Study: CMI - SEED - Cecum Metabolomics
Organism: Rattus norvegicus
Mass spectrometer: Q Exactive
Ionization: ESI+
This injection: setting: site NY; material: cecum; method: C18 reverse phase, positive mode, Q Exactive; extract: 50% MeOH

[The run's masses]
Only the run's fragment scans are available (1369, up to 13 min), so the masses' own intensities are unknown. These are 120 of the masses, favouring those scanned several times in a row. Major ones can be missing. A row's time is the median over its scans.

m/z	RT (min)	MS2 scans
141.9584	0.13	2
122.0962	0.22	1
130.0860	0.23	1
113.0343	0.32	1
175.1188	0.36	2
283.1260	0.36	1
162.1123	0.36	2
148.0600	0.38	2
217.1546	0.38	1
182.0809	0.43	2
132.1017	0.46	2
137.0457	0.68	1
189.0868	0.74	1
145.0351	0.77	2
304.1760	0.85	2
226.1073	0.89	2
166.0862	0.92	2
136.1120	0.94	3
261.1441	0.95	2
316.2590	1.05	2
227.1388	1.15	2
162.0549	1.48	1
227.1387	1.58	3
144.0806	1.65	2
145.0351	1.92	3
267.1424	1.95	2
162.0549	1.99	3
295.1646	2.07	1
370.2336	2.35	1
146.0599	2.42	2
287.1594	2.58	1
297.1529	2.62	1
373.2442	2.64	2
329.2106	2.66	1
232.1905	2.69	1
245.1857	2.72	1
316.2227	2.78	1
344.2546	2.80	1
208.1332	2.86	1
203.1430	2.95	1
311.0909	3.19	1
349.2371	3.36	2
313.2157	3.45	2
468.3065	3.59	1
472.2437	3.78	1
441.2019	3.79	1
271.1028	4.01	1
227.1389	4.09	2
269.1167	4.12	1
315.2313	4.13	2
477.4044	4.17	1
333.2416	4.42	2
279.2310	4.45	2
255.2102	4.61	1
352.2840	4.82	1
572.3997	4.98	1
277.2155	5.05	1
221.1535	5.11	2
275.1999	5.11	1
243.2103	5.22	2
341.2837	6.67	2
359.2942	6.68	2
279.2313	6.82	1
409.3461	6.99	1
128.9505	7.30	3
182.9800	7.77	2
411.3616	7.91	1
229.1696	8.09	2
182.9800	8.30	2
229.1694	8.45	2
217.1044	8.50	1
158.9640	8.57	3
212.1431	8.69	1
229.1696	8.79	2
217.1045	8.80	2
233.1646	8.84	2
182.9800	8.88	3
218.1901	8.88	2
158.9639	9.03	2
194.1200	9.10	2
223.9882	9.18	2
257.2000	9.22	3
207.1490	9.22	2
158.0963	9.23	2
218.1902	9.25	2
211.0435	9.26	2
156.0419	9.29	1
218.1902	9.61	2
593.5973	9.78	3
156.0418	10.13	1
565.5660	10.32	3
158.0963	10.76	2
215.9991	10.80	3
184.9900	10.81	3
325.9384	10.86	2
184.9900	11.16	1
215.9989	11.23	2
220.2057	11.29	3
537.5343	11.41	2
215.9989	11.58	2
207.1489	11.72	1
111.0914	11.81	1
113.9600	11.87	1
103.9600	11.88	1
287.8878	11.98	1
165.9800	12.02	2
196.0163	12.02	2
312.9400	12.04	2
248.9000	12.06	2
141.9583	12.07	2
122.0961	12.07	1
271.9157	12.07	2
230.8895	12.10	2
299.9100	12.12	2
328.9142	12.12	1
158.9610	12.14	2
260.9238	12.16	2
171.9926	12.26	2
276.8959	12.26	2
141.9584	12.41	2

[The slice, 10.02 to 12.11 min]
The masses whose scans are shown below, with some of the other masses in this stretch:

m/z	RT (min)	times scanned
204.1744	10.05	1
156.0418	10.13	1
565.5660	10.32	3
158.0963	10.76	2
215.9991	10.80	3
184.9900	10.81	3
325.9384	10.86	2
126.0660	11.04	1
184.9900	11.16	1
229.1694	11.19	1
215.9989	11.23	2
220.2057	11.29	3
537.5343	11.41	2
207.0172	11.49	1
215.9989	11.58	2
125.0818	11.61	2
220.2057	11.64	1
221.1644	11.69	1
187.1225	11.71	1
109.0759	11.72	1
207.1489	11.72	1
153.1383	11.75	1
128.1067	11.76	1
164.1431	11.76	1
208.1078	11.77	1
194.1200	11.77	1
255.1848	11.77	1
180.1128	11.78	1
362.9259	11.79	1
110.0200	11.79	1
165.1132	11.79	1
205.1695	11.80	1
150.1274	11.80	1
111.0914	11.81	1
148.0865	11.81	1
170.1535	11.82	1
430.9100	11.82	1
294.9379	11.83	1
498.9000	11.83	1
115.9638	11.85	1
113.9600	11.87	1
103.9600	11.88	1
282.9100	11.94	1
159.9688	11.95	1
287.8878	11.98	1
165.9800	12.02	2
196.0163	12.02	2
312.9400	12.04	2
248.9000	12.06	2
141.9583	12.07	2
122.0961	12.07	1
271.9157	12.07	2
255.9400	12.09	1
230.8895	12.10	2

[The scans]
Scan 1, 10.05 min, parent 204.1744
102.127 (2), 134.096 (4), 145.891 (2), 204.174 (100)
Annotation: Ion formula C14H22N+; adduct and structure open.
Fragment ions:
102.127 = C6H16N+
134.096 = C9H12N+ (C5H10 lost)
204.174 = precursor

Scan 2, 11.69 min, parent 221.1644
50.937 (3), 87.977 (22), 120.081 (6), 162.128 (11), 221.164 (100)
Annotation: Ion formula C13H21N2O+; adduct and structure open.

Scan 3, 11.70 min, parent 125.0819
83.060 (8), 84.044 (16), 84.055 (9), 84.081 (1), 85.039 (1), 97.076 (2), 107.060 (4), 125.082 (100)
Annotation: Ion formula probably C5H9N4+.

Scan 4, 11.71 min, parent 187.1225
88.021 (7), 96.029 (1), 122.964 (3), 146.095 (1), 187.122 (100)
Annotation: Ion formula probably C12H15N2+. This scan alone may not settle the call.

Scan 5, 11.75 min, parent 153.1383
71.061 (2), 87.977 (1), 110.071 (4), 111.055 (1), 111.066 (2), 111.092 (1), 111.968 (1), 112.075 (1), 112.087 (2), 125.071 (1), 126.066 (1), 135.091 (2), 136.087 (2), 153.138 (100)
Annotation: Ion formula C9H17N2+; adduct and structure open. This scan alone may not settle the call.

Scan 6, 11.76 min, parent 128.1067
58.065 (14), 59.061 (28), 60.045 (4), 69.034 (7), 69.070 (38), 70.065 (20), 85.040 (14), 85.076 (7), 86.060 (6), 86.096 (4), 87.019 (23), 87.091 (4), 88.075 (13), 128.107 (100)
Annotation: Likely formula C7H13NO ([M+H]+, ion C7H14NO+).
Fragment ions:
58.065 = C3H8N+ (C4H6O lost)
60.045 = C2H6NO+ (C5H8 lost)
69.034 = C4H5O+ (C3H9N lost)
69.070 = C5H9+ (C2H5NO lost)
70.065 = C4H8N+ (C3H6O lost)
86.060 = C4H8NO+ (C3H6 lost)
86.096 = C5H12N+ (C2H2O lost)
88.075 = C4H10NO+ (C3H4 lost)
128.107 = precursor

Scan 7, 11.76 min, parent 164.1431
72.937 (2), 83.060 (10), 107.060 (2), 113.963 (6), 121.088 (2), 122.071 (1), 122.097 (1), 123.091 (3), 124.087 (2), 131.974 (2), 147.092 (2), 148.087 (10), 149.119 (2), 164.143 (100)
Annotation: Ion formula probably C11H18N+.

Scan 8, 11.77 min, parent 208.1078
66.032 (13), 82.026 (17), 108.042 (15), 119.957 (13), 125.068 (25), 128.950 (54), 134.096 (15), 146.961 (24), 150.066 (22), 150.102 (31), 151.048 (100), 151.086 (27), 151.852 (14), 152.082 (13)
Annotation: Ion formula probably C10H14N3O2+. This scan alone may not settle the call. Some main peaks are unassigned, so the spectrum may be mixed.

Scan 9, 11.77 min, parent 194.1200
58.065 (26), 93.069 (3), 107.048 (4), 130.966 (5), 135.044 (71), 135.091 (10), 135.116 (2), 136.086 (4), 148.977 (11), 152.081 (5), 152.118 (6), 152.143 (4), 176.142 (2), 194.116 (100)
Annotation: Small ions: 58.065 C3H8N+.

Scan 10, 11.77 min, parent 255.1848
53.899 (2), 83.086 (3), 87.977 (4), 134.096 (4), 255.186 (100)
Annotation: Likely formula C17H22N2 ([M+H]+, ion C17H23N2+).
Fragment ions:
83.086 = C6H11+
134.096 = C9H12N+
255.186 = precursor
Possible structures for C17H22N2 [M+H]+ (probability):
4,4'-Methylenebis(N,N-dimethylaniline), CN(C)c1ccc(Cc2ccc(N(C)C)cc2)cc1: 0.08
Nc1ccc(CCCNCCc2ccccc2)cc1 (in silico): 0.03
other: 0.89

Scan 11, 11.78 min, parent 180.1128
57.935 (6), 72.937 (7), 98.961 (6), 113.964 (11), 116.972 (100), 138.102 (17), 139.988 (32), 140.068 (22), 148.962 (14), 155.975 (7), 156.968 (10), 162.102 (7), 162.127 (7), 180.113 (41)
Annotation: Ion formula probably C9H14N3O+. This scan alone may not settle the call. Some main peaks are unassigned, so the spectrum may be mixed.

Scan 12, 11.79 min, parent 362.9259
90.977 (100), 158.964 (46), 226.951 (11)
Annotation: Likely salt cluster ion.

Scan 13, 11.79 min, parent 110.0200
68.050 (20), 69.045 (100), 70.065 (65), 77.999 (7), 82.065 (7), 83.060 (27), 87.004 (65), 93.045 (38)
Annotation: No annotation.

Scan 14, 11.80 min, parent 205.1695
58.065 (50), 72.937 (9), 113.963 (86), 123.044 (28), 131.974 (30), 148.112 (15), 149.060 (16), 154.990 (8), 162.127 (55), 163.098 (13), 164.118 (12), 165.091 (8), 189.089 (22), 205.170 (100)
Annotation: Ion formula C13H21N2+; adduct and structure open. This scan alone may not settle the call.

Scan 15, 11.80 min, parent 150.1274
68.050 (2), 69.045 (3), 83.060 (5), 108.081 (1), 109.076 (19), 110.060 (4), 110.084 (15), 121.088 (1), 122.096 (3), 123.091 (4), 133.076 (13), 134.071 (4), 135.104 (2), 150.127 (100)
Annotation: Ion formula C10H16N+; adduct and structure open.

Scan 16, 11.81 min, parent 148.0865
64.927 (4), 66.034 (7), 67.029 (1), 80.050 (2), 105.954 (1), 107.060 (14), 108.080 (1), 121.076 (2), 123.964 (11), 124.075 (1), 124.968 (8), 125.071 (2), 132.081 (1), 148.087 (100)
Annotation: Ion formula C8H10N3+; adduct and structure open.

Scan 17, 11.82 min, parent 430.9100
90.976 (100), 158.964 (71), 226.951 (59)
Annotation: Likely salt cluster ion.

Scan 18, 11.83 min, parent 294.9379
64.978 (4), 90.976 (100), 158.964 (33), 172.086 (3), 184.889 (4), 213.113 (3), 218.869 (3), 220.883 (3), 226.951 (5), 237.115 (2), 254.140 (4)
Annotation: Likely salt cluster ion.

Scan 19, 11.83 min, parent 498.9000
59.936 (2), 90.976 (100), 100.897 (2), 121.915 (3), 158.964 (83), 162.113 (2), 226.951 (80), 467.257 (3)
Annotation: Likely salt cluster ion.

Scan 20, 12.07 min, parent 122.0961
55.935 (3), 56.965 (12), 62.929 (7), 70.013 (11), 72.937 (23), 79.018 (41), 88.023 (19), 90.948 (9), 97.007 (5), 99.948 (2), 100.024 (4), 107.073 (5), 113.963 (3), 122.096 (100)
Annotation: Ion formula probably C8H12N+. The call may need more than this one scan.

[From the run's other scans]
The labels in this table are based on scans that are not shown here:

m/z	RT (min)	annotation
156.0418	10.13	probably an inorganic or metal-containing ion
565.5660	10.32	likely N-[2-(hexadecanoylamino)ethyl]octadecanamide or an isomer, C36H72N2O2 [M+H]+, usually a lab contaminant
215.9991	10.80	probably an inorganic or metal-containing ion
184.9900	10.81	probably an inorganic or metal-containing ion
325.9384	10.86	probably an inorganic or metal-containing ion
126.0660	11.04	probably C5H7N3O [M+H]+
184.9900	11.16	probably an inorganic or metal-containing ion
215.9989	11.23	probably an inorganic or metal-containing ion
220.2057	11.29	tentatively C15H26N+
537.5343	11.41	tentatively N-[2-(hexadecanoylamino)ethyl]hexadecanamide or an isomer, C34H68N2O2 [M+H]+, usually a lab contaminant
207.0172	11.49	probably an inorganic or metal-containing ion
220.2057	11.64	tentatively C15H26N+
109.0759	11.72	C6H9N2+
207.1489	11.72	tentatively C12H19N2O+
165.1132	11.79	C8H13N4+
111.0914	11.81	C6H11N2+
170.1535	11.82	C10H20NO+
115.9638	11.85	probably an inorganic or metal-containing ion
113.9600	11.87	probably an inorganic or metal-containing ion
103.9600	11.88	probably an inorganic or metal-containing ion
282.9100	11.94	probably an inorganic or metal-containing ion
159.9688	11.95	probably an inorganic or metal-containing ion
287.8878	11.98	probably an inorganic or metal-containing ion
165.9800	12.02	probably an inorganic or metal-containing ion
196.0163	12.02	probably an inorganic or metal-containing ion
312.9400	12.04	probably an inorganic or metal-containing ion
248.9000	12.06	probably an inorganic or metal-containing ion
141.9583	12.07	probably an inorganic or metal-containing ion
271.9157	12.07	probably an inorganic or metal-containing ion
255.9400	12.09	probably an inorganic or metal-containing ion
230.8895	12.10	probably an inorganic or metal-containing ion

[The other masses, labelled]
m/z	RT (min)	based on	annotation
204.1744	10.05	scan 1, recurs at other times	C14H22N+ (perhaps background, or a peak's tail)
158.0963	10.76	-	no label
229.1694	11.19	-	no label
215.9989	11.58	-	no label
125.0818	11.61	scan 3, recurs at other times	tentatively C5H9N4+ (perhaps background, or a peak's tail)
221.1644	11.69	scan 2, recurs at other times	probably C13H21N2O+ (perhaps background, or a peak's tail)
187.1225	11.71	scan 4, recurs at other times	tentatively C12H15N2+ (perhaps background, or a peak's tail)
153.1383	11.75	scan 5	probably C9H17N2+
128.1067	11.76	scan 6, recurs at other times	probably C7H13NO [M+H]+ (perhaps background, or a peak's tail)
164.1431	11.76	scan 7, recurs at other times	tentatively C11H18N+ (perhaps background, or a peak's tail)
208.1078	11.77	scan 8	tentatively C10H14N3O2+ (the spectrum may be mixed)
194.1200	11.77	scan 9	no label
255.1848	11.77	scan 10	probably C17H22N2 [M+H]+
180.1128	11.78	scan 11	tentatively C9H14N3O+ (the spectrum may be mixed)
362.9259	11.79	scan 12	probably a salt cluster ion
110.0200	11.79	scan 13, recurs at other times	no label (perhaps background, or a peak's tail)
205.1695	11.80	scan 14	probably C13H21N2+
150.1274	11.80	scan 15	probably C10H16N+
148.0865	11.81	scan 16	probably C8H10N3+
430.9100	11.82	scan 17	probably a salt cluster ion
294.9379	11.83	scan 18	probably a salt cluster ion
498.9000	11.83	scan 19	probably a salt cluster ion
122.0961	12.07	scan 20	tentatively C8H12N+